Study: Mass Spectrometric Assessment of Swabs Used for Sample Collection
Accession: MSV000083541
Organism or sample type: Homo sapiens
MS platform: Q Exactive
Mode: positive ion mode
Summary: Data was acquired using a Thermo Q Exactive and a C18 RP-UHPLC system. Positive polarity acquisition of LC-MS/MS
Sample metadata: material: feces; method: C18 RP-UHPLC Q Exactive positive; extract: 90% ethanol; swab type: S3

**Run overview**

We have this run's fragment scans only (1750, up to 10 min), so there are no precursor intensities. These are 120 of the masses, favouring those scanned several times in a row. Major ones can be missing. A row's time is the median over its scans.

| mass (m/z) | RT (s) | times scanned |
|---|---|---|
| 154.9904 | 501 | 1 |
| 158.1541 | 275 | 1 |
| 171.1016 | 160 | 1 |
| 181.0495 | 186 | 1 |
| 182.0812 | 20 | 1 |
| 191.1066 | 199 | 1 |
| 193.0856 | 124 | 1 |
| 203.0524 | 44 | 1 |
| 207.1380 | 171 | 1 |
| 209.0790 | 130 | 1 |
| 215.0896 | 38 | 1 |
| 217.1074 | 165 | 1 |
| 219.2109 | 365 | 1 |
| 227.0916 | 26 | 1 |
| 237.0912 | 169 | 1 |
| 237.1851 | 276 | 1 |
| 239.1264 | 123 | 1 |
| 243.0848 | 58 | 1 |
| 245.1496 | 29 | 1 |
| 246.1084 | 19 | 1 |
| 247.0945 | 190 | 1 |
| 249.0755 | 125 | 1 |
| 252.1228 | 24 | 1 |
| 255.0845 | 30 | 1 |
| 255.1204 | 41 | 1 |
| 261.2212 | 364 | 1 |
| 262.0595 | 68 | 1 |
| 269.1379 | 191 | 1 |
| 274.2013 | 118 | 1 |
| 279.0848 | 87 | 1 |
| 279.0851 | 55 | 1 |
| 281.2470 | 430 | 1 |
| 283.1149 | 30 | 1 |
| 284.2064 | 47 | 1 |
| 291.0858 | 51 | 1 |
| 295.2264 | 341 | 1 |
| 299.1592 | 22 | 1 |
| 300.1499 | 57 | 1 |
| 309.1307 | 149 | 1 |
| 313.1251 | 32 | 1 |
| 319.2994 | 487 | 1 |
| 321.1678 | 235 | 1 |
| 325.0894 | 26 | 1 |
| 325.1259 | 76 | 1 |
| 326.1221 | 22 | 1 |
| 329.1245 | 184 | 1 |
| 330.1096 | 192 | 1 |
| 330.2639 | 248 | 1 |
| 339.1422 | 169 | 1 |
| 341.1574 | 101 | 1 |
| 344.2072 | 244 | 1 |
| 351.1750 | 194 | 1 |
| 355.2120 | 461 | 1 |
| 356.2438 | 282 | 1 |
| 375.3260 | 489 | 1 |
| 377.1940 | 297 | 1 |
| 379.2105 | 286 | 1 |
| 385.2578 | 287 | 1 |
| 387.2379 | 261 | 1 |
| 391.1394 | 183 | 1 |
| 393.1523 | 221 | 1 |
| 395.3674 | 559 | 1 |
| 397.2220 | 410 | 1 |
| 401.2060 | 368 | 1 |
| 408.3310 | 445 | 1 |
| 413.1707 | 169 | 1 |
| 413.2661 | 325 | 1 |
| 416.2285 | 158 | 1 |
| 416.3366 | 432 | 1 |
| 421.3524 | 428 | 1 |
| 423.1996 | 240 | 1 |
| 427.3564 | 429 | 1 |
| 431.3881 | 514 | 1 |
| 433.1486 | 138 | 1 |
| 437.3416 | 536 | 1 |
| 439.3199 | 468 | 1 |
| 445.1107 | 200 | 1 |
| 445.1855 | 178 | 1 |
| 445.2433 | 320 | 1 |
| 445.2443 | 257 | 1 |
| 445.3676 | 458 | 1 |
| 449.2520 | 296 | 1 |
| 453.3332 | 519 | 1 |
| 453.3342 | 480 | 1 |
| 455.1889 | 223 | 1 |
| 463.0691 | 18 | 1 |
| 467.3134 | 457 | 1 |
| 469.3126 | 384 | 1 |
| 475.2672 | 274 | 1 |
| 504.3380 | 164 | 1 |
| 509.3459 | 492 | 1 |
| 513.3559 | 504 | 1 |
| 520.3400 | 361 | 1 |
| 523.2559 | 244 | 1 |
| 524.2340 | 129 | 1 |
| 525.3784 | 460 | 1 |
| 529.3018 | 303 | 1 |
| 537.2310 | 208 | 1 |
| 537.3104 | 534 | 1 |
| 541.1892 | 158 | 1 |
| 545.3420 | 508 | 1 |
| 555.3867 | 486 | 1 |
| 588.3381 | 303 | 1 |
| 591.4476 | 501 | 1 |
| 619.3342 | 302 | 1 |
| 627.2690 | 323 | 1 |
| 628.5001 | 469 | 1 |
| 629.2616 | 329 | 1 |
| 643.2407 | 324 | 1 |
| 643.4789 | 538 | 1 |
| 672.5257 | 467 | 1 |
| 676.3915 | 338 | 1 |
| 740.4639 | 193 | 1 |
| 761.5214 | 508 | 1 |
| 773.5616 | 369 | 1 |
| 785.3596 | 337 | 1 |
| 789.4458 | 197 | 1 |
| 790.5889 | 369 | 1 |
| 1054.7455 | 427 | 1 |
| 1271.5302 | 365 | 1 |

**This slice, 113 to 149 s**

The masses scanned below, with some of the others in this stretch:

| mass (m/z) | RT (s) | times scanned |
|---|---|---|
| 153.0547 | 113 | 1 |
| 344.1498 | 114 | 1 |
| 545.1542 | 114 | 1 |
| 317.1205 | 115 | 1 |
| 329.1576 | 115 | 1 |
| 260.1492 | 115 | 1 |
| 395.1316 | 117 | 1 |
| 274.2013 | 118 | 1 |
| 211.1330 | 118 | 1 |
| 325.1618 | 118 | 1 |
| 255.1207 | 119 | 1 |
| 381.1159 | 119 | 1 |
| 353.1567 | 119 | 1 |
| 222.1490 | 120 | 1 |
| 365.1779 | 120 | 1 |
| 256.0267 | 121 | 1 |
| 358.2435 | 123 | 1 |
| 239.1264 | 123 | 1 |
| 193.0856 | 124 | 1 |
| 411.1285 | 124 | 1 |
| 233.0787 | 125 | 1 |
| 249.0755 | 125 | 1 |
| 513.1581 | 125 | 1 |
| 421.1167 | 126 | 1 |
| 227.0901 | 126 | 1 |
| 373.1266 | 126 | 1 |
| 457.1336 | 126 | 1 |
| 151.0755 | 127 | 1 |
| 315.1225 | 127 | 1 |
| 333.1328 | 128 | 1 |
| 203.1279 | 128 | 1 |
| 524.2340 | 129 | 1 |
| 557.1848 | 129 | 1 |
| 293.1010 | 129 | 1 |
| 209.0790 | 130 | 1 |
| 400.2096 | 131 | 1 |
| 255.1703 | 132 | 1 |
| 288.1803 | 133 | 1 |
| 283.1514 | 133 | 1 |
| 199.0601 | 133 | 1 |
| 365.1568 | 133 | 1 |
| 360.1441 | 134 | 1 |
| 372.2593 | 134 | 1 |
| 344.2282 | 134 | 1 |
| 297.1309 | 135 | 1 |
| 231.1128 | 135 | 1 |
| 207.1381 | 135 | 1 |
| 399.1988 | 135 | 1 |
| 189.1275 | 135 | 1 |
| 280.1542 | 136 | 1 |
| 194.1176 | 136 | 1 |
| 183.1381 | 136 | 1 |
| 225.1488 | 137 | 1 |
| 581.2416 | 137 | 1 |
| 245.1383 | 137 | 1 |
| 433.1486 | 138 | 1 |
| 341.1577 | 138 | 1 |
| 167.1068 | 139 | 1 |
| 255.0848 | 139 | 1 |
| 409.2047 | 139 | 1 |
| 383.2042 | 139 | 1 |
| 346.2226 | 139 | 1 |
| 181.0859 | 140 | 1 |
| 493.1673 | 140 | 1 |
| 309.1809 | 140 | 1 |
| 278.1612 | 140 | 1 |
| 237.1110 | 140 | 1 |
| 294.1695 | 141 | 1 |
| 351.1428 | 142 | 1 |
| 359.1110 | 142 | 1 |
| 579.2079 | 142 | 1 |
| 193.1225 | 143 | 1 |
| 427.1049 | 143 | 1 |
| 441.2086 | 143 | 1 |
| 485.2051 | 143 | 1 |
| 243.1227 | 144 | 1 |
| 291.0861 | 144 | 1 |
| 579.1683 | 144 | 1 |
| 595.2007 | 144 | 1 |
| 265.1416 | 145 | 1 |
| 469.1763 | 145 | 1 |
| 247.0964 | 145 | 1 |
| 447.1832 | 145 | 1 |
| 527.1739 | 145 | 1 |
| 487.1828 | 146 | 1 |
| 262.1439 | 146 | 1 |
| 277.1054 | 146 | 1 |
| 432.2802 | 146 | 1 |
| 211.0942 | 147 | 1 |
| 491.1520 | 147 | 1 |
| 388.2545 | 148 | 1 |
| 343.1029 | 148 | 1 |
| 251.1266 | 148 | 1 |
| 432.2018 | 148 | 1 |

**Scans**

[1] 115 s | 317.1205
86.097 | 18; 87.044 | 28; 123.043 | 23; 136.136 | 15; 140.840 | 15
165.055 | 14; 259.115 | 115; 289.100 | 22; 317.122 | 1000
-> Low-mass fragments fit 87.044 C4H7O2+, 86.097 C5H12N+. Often a marker: 86.097 (leucine or isoleucine immonium); isomers are possible. Formula: undetermined. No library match.

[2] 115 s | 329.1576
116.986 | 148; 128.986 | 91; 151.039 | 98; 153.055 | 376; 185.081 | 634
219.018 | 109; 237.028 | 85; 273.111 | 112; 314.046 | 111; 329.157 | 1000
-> Formula: undetermined. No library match.

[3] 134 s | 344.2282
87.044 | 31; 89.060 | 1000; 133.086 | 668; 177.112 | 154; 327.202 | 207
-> [M+NH4]+ of C14H30O8: heptaethylene glycol, OCCOCCOCCOCCOCCOCCOCCO.
Assigned peaks: 327.202 C14H31O8+ loss of NH3; 177.112 C8H17O4+; 133.086 C6H13O3+; 89.060 C4H9O2+
Possible structures for C14H30O8 [M+NH4]+ (probability): heptaethylene glycol, OCCOCCOCCOCCOCCOCCOCCO: 96%; not listed: 4%

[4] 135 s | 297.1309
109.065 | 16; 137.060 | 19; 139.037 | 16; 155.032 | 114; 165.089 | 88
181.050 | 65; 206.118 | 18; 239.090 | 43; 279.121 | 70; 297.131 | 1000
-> The ion is C13H22NaO6+. This ion alone may not settle the call.
Assigned peaks: 297.131 C13H22NaO6+ precursor; 279.121 C13H20NaO5+ loss of H2O; 239.090 C10H16NaO5+ loss of C3H6O; 165.089 C8H14NaO2+; 155.032 C5H8NaO4+; 139.037 C5H8NaO3+; 137.060 C8H9O2+; 109.065 C7H9O+

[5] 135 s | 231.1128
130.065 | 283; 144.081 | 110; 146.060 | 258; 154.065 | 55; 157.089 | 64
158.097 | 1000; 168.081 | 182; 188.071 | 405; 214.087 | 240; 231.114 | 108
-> Level 2: Tetrahydroharman-3-carboxylic acid | C13H14N2O2 | [M+H]+ | c12c([nH]c3ccccc13)C(C)NC(C(=O)O)C2.
Assigned peaks: 231.114 C13H15N2O2+ precursor; 214.087 C13H12NO2+ loss of NH3; 188.071 C11H10NO2+ loss of C2H5N; 168.081 C12H10N+ loss of CH5NO2; 158.097 C11H12N+ loss of C2H3NO2; 154.065 C11H8N+ loss of C2H7NO2; 146.060 C9H8NO+ loss of C4H7NO; 144.081 C10H10N+ loss of C3H5NO2; 130.065 C9H8N+ indolylmethyl (quinolinium)

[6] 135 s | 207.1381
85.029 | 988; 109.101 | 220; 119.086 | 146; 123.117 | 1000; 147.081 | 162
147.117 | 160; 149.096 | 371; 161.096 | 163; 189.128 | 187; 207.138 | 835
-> The ion is C13H19O2+.
Assigned peaks: 207.138 C13H19O2+ precursor; 189.128 C13H17O+ loss of H2O; 161.096 C11H13O+ loss of C2H6O; 149.096 C10H13O+ loss of C3H6O; 147.117 C11H15+ loss of C2H4O2; 147.081 C10H11O+ loss of C3H8O; 123.117 C9H15+ loss of C4H4O2; 119.086 C9H11+ loss of C4H8O2; 109.101 C8H13+ loss of C5H6O2; 85.029 C4H5O2+

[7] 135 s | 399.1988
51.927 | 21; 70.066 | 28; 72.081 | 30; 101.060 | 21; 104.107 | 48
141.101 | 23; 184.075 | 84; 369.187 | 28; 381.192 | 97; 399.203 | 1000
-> Low-mass fragments fit 104.107 C5H14NO+, 101.060 C5H9O2+, 72.081 C4H10N+, 70.066 C4H8N+. Often a marker: 104.107 (choline), 70.066 (proline immonium); isomers are possible. Formula: undetermined. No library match.

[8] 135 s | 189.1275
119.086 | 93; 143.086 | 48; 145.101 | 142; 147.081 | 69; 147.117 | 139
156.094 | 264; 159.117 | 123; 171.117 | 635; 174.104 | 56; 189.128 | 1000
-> The ion is C13H17O+.
Assigned peaks: 189.128 C13H17O+ precursor; 171.117 C13H15+ loss of H2O; 159.117 C12H15+ loss of CH2O; 156.094 C12H12+•; 147.117 C11H15+ loss of C2H2O; 147.081 C10H11O+ loss of C3H6; 145.101 C11H13+ loss of C2H4O; 143.086 C11H11+ loss of C2H6O; 119.086 C9H11+ loss of C4H6O

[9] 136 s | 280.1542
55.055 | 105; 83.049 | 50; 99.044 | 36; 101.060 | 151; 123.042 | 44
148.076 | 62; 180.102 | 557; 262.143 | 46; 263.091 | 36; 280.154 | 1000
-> Tentative composition C15H22NO4+.
Assigned peaks: 280.154 C15H22NO4+ precursor; 262.143 C15H20NO3+ loss of H2O; 180.102 C10H14NO2+; 148.076 C9H10NO+; 101.060 C5H9O2+; 99.044 C5H7O2+; 83.049 C5H7O+; 55.055 C4H7+

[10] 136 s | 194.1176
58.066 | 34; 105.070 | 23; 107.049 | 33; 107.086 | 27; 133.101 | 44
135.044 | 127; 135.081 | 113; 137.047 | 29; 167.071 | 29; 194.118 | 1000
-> The ion is C11H16NO2+.
Assigned peaks: 194.118 C11H16NO2+ precursor; 135.081 C9H11O+ loss of C2H5NO; 135.044 C8H7O2+ loss of C3H9N; 133.101 C10H13+ loss of CH3NO2; 107.086 C8H11+ loss of C3H5NO2; 107.049 C7H7O+ loss of C4H9NO; 105.070 C8H9+ loss of C3H7NO2; 58.066 C3H8N+
Possible structures (probability): 3,4-Methylenedioxy-N-methylamphetamine (MDMA), CNC(C)Cc1ccc2c(c1)OCO2 as [M+H]+: 17%; 2,6-dimethylchroman-4-one, Cc1ccc2c(c1)C(=O)CC(C)O2 as [M+NH4]+: 3%; not listed: 80%

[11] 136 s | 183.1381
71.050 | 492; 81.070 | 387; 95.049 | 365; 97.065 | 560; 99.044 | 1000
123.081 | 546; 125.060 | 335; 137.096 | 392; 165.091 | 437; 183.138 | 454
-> The ion is C11H19O2+.
Assigned peaks: 183.138 C11H19O2+ precursor; 137.096 C9H13O+ loss of C2H6O; 125.060 C7H9O2+ loss of C4H10; 123.081 C8H11O+ loss of C3H8O; 99.044 C5H7O2+ loss of C6H12; 97.065 C6H9O+ loss of C5H10O; 95.049 C6H7O+ loss of C5H12O; 81.070 C6H9+; 71.050 C4H7O+

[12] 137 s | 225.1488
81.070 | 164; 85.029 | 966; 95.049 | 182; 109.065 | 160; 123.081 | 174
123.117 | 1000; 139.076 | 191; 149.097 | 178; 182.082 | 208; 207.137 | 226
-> The ion is C13H21O3+.
Assigned peaks: 149.097 C10H13O+ loss of C3H8O2; 139.076 C8H11O2+ loss of C5H10O; 123.117 C9H15+; 123.081 C8H11O+; 109.065 C7H9O+; 95.049 C6H7O+; 85.029 C4H5O2+; 81.070 C6H9+

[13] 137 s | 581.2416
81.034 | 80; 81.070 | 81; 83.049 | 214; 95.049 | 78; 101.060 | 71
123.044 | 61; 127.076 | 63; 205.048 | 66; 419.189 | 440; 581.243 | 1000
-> Precursor loses C6H10O5 to 419.189. Low-mass fragments fit 127.076 C7H11O2+, 101.060 C5H9O2+, 95.049 C6H7O+, 83.049 C5H7O+, 81.070 C6H9+, 81.034 C5H5O+. Formula: undetermined. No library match.

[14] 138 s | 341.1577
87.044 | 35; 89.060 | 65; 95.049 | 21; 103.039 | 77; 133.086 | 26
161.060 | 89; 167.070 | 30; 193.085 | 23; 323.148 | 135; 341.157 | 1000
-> Precursor loses H2O to 323.148. Low-mass fragments fit 133.086 C6H13O3+, 103.039 C4H7O3+, 95.049 C6H7O+, 89.060 C4H9O2+, 87.044 C4H7O2+. Often a marker: 133.086 (polyethylene glycol unit), 89.060 (polyethylene glycol unit); isomers are possible. Tentative formulas, best first: C11H26N4O6P+ 0.49. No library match.

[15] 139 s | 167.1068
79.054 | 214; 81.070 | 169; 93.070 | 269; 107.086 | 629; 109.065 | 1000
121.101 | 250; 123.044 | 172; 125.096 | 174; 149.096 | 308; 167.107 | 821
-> The ion is C10H15O2+.
Assigned peaks: 167.107 C10H15O2+ precursor; 149.096 C10H13O+ loss of H2O; 123.044 C7H7O2+ loss of C3H8; 109.065 C7H9O+ loss of C3H6O; 107.086 C8H11+ loss of C2H4O2; 93.070 C7H9+ loss of C3H6O2; 81.070 C6H9+ loss of C4H6O2; 79.054 C6H7+ loss of C4H8O2

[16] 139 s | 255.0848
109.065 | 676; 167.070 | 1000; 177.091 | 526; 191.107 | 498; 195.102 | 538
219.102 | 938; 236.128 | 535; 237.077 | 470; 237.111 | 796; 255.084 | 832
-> Low-mass fragments fit 109.065 C7H9O+. Formula: undetermined. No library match.

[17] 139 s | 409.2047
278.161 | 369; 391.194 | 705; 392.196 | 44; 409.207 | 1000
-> Precursor loses H2O to 391.194. Tentative formulas, best first: C17H30N4NaO6+ 0.13. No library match.

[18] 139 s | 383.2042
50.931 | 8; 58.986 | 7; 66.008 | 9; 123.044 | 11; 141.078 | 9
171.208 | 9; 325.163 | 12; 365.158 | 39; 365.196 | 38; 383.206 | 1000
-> Tentative composition C18H32NaO7+. This scan alone may not settle the call.

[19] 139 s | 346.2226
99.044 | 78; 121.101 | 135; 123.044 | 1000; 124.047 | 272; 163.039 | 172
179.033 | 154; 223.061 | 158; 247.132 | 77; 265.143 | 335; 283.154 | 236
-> Low-mass fragments fit 123.044 C7H7O2+, 99.044 C5H7O2+. Formula: undetermined. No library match.

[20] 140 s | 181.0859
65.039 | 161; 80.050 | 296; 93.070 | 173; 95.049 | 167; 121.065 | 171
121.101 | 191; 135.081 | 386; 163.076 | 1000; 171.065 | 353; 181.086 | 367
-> The ion is C10H13O3+.
Assigned peaks: 181.086 C10H13O3+ precursor; 163.076 C10H11O2+ loss of H2O; 135.081 C9H11O+ loss of CH2O2; 121.065 C8H9O+ loss of C2H4O2; 95.049 C6H7O+ loss of C4H6O2; 93.070 C7H9+ loss of C3H4O3; 65.039 C5H5+

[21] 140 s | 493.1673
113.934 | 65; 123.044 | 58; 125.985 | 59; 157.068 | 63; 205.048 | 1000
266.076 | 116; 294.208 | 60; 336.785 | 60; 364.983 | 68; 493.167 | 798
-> C22H30NaO11+; most likely C22H30O11 as [M+Na]+. No structure assigned. This scan alone may not settle the call.
Assigned peaks: 493.167 C22H30NaO11+ precursor; 266.076 C11H15NaO6+•; 205.048 C9H10NaO4+; 123.044 C7H7O2+
Possible structures for C22H30O11 [M+Na]+ (probability): COc1cc(C(O)C(CO)Oc2c(OC)cc(C(O)C(O)CO)cc2OC)cc(OC)c1O (in silico): 16%; not listed: 84%

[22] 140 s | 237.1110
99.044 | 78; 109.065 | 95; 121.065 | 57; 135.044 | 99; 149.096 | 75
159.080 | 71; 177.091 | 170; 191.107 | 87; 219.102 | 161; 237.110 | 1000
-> Precursor loses H2O to 219.102, CH2O2 to 191.107, C2H4O2 to 177.091. Low-mass fragments fit 121.065 C8H9O+, 109.065 C7H9O+, 99.044 C5H7O2+. Formula: undetermined. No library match. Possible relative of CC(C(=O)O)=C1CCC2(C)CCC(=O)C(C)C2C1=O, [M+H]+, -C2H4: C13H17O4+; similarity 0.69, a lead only.

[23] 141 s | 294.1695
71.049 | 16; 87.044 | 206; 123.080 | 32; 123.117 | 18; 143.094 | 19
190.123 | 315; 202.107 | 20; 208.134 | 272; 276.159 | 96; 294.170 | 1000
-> The ion is C16H24NO4+.
Assigned peaks: 294.170 C16H24NO4+ precursor; 276.159 C16H22NO3+ loss of H2O; 208.134 C12H18NO2+ loss of C4H6O2; 202.107 C9H16NO4+ loss of C7H8; 190.123 C12H16NO+; 123.117 C9H15+; 123.080 C8H11O+; 87.044 C4H7O2+; 71.049 C4H7O+

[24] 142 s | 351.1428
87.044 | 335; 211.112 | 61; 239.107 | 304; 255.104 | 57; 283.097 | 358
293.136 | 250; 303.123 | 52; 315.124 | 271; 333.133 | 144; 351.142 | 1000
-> Reads as calcium adduct ion (CaC12H27N2O7+).

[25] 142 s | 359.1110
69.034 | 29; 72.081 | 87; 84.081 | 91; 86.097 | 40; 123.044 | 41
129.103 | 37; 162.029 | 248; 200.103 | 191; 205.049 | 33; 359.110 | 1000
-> Low-mass fragments fit 129.103 C6H13N2O+, 123.044 C7H7O2+, 86.097 C5H12N+, 84.081 C5H10N+, 72.081 C4H10N+, 69.034 C4H5O+. Often a marker: 86.097 (leucine or isoleucine immonium), 84.081 (lysine or pipecolate immonium); isomers are possible. Formula: undetermined. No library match.

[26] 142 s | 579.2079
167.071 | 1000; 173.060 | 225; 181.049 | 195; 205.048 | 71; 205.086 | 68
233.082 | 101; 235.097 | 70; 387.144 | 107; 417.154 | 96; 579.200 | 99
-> The ion is C28H35O13+.
Assigned peaks: 417.154 C22H25O8+; 387.144 C21H23O7+; 235.097 C13H15O4+; 205.086 C12H13O3+; 181.049 C9H9O4+; 173.060 C11H9O2+; 167.071 C9H11O3+
Possible structures for C28H36O14 [M+H-H2O]+ (probability): COc1cc(C2OCC3(OC4OC(CO)C(O)C(O)C4O)C(c4cc(OC)c(O)c(OC)c4)OCC23)cc(OC)c1O: 15%; not listed: 85%

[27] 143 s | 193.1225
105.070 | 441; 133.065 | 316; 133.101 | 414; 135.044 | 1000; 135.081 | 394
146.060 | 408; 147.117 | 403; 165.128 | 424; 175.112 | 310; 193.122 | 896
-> [M+H-H2O]+ of C12H18O3; a weak lead is Jasmonic acid, CCC=CCC1C(=O)CCC1CC(=O)O or something close to it.
Assigned peaks: 193.122 C12H17O2+ precursor; 175.112 C12H15O+ loss of H2O; 165.128 C11H17O+ loss of CO; 147.117 C11H15+ loss of CH2O2; 135.081 C9H11O+ loss of C3H6O; 135.044 C8H7O2+ loss of C4H10; 133.101 C10H13+ loss of C2H4O2; 133.065 C9H9O+ loss of C3H8O; 105.070 C8H9+ loss of C4H8O2
Possible structures for C12H18O3 [M+H-H2O]+ (probability): Jasmonic acid, CCC=CCC1C(=O)CCC1CC(=O)O: 18%; not listed: 82%

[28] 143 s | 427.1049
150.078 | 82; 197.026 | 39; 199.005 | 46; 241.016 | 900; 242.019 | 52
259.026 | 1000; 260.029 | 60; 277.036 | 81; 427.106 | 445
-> C15H17ClFN8O4+ fits the precursor's mass; [M+H]+ of C15H16ClFN8O4. Structure not assigned.
Assigned peaks: 427.106 C15H17ClFN8O4+ precursor; 150.078 C6H8N5+

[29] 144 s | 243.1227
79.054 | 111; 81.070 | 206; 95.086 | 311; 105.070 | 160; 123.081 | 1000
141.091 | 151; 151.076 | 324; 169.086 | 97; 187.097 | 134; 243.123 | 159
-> The ion is C12H19O5+.
Assigned peaks: 243.123 C12H19O5+ precursor; 187.097 C9H15O4+ loss of C3H4O; 169.086 C9H13O3+ loss of C3H6O2; 151.076 C9H11O2+ loss of C3H8O3; 141.091 C8H13O2+; 123.081 C8H11O+; 105.070 C8H9+; 95.086 C7H11+; 81.070 C6H9+; 79.054 C6H7+

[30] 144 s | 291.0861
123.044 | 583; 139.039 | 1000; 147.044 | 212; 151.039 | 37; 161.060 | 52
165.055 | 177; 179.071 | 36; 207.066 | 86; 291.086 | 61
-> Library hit: epicatechin; C15H14O6; [M+H]+; Oc1cc(O)c2c(c1)OC(c1ccc(O)c(O)c1)C(O)C2. The isomer 3`,4,4`,5,7-Pentahydroxyflavan (Oc1cc(O)c2c(c1)OC(c1ccc(O)c(O)c1)CC2O) fits about as well.
Assigned peaks: 291.086 C15H15O6+ precursor; 207.066 C11H11O4+ loss of C4H4O2; 179.071 C10H11O3+; 165.055 C9H9O3+; 161.060 C10H9O2+; 151.039 C8H7O3+; 147.044 C9H7O2+; 139.039 C7H7O3+; 123.044 C7H7O2+

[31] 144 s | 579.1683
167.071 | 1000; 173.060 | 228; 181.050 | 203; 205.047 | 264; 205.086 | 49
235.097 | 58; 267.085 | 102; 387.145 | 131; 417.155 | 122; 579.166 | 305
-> C25H32NaO14+; most likely C25H32O14 as [M+Na]+. No structure assigned.
Assigned peaks: 579.166 C25H32NaO14+ precursor; 417.155 C22H25O8+; 387.145 C21H23O7+; 267.085 C11H16NaO6+; 235.097 C13H15O4+; 205.086 C12H13O3+; 205.047 C9H10NaO4+; 181.050 C9H9O4+; 173.060 C11H9O2+; 167.071 C9H11O3+

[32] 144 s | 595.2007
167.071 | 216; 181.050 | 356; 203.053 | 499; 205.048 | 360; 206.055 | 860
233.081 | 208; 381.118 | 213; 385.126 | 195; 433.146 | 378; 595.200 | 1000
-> C26H36NaO14+; most likely C26H36O14 as [M+Na]+. No structure assigned. This scan alone may not settle the call.
Assigned peaks: 595.200 C26H36NaO14+ precursor; 433.146 C20H26NaO9+; 385.126 C19H22NaO7+; 233.081 C13H13O4+; 206.055 C9H11NaO4+•; 205.048 C9H10NaO4+; 203.053 C6H12NaO6+; 181.050 C9H9O4+; 167.071 C9H11O3+
Possible structures for C26H36O14 [M+Na]+ (probability): COc1cc(CO)cc(OC)c1OC(CO)C(O)c1cc(OC)c(OC2OC(CO)C(O)C(O)C2O)c(OC)c1 (in silico): 16%; not listed: 84%

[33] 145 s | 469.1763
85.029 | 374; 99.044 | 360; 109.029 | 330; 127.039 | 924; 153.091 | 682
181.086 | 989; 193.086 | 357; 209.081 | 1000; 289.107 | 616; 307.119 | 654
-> Low-mass fragments fit 127.039 C6H7O3+, 109.029 C6H5O2+, 99.044 C5H7O2+, 85.029 C4H5O2+. Tentative formulas, best first: C26H30O6P+ 0.35. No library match.

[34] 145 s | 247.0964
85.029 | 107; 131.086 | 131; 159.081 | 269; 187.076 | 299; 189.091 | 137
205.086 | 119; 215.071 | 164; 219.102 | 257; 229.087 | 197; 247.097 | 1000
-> The ion is C14H15O4+.
Assigned peaks: 247.097 C14H15O4+ precursor; 229.087 C14H13O3+ loss of H2O; 219.102 C13H15O3+ loss of CO; 215.071 C13H11O3+ loss of CH4O; 205.086 C12H13O3+ loss of C2H2O; 189.091 C12H13O2+ loss of C2H2O2; 187.076 C12H11O2+ loss of C2H4O2; 159.081 C11H11O+ loss of C3H4O3; 131.086 C10H11+; 85.029 C4H5O2+

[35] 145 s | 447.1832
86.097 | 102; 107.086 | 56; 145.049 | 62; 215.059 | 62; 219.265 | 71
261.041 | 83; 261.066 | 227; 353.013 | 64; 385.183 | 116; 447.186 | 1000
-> Low-mass fragments fit 107.086 C8H11+, 86.097 C5H12N+. Often a marker: 86.097 (leucine or isoleucine immonium); isomers are possible. Formula: undetermined. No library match.

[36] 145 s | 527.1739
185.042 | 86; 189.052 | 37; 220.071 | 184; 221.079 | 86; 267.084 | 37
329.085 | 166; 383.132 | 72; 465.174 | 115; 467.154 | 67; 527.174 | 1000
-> C22H32NaO13+; most likely C22H32O13 as [M+Na]+. No structure assigned.
Assigned peaks: 527.174 C22H32NaO13+ precursor; 465.174 C21H30NaO10+ loss of CH2O3; 383.132 C16H24NaO9+; 329.085 C12H18NaO9+; 267.084 C11H16NaO6+; 221.079 C10H14NaO4+; 220.071 C10H13NaO4+•; 189.052 C9H10NaO3+; 185.042 C6H10NaO5+
Possible structures for C22H32O13 [M+Na]+ (probability): COc1cc(CCO)cc(OC)c1OC1OC(COC(=O)CC(C)(O)CC(=O)O)C(O)C(O)C1O (in silico): 10%; COc1cc(CC(O)CO)ccc1OC1OC(COC(=O)CC(C)(O)CC(=O)O)C(O)C(O)C1O (in silico): 4%; not listed: 86%

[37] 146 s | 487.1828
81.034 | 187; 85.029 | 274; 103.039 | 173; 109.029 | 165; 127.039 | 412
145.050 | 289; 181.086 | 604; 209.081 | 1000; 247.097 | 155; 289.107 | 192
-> The ion is C22H31O12+.
Assigned peaks: 289.107 C16H17O5+; 247.097 C14H15O4+; 209.081 C11H13O4+; 181.086 C10H13O3+; 145.050 C6H9O4+; 127.039 C6H7O3+; 109.029 C6H5O2+; 103.039 C4H7O3+; 85.029 C4H5O2+; 81.034 C5H5O+

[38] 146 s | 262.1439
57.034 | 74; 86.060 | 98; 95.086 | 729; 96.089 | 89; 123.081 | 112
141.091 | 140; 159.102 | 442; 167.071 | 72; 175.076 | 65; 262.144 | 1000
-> C15H20NO3+; most likely C15H19NO3 as [M+H]+. No structure assigned.
Assigned peaks: 262.144 C15H20NO3+ precursor; 175.076 C11H11O2+ loss of C4H9NO; 167.071 C9H11O3+ loss of C6H9N; 159.102 C8H15O3+; 141.091 C8H13O2+; 123.081 C8H11O+; 95.086 C7H11+; 86.060 C4H8NO+; 57.034 C3H5O+

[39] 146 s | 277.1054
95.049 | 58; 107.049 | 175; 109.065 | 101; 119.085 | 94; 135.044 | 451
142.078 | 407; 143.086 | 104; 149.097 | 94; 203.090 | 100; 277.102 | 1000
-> Low-mass fragments fit 149.097 C10H13O+, 143.086 C11H11+, 119.085 C9H11+, 109.065 C7H9O+, 107.049 C7H7O+, 95.049 C6H7O+. Formula: undetermined. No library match.

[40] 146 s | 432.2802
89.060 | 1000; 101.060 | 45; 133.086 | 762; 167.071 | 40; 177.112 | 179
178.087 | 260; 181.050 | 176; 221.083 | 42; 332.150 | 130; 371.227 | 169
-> The ion is C18H42NO10+.
Assigned peaks: 371.227 C16H35O9+ loss of C2H7NO; 181.050 C9H9O4+; 178.087 C10H12NO2+; 177.112 C8H17O4+; 133.086 C6H13O3+; 101.060 C5H9O2+; 89.060 C4H9O2+

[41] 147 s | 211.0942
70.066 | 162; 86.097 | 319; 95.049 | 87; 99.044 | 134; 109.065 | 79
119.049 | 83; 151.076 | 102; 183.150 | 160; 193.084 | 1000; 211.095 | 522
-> Precursor loses H2O to 193.084. Low-mass fragments fit 99.044 C5H7O2+, 70.066 C4H8N+. Often a marker: 70.066 (proline immonium); isomers are possible. Formula: undetermined. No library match.

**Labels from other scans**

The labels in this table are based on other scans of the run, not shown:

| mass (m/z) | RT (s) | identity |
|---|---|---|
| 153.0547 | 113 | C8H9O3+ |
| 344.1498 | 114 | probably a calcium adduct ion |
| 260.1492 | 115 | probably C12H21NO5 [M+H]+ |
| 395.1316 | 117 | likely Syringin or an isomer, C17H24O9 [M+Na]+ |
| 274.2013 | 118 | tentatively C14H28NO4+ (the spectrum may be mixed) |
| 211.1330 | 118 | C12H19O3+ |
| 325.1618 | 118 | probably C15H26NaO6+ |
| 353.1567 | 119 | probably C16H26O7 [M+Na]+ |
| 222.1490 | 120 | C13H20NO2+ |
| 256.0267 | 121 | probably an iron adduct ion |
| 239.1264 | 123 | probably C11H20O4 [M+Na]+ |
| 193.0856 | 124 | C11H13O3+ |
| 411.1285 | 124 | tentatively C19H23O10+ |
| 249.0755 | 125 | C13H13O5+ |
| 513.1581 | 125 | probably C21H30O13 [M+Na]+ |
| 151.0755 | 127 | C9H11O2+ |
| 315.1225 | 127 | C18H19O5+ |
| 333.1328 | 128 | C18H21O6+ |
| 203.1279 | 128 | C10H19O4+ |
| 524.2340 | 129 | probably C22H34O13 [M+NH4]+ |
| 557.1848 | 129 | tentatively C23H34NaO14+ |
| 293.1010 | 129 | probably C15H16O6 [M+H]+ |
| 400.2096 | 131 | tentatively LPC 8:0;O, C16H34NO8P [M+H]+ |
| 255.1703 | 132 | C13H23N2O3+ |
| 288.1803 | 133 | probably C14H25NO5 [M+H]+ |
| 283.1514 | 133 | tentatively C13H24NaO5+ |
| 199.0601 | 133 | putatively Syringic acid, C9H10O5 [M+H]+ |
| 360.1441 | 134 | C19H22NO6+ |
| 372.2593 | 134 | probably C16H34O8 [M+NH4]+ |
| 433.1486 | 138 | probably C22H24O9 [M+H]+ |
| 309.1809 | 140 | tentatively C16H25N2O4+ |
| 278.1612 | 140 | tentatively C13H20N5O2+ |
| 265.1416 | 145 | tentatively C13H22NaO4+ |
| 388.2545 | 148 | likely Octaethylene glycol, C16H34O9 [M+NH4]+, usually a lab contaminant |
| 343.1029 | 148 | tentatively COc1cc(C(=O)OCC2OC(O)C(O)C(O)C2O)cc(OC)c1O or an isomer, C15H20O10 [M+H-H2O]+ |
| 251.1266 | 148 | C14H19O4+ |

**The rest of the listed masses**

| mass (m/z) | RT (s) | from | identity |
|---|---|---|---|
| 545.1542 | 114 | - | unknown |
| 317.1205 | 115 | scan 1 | unknown |
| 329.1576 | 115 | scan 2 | unknown |
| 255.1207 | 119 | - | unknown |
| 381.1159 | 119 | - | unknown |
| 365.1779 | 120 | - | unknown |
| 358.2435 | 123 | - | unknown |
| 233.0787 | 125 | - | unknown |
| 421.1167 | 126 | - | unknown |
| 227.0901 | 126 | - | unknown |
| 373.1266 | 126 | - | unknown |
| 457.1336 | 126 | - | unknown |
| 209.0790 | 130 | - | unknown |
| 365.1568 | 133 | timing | probably [M+K]+ of the molecule that gives 344.2282 (heptaethylene glycol), usually a lab contaminant |
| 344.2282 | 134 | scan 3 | heptaethylene glycol, C14H30O8 [M+NH4]+, usually a lab contaminant |
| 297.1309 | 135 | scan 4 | probably C13H22NaO6+ |
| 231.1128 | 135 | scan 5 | putatively Tetrahydroharman-3-carboxylic acid, C13H14N2O2 [M+H]+ |
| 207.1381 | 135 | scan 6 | C13H19O2+ |
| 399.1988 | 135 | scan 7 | unknown |
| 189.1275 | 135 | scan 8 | C13H17O+ |
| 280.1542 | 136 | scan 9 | tentatively C15H22NO4+ |
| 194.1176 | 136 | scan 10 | C11H16NO2+ |
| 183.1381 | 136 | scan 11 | C11H19O2+ |
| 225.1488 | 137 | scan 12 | C13H21O3+ |
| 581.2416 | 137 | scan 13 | unknown |
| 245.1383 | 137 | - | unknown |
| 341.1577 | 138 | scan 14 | unknown |
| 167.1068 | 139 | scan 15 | C10H15O2+ |
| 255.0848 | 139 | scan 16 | unknown |
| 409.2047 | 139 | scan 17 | unknown |
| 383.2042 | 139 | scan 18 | tentatively C18H32NaO7+ |
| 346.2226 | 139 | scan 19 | unknown |
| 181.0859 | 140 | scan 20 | C10H13O3+ |
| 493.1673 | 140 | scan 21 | probably C22H30O11 [M+Na]+ |
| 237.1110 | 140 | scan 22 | unknown |
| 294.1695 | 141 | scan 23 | C16H24NO4+ |
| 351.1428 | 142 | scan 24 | probably a calcium adduct ion |
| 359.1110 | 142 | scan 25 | unknown |
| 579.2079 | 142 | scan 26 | C28H35O13+ |
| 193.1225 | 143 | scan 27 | tentatively Jasmonic acid or an isomer, C12H18O3 [M+H-H2O]+ |
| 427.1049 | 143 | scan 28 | probably C15H16ClFN8O4 [M+H]+ |
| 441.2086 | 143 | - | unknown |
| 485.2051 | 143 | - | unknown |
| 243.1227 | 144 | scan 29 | C12H19O5+ |
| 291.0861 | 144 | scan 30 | putatively epicatechin or an isomer, C15H14O6 [M+H]+ |
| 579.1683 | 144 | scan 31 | probably C25H32O14 [M+Na]+ |
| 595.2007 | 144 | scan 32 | probably C26H36O14 [M+Na]+ |
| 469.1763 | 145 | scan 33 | unknown |
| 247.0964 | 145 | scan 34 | C14H15O4+ |
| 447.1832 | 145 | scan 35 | unknown |
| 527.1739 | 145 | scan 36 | probably C22H32O13 [M+Na]+ |
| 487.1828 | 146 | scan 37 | C22H31O12+ |
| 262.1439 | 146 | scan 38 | probably C15H19NO3 [M+H]+ |
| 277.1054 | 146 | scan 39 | unknown |
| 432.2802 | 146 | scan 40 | C18H42NO10+ |
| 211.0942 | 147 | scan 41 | unknown |
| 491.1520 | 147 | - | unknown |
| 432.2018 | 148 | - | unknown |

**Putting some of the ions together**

- At 134 s, 2 masses probably come from one molecule, heptaethylene glycol (C14H30O8), usually a lab contaminant: 344.2282 [M+NH4]+ and 365.1568 [M+K]+.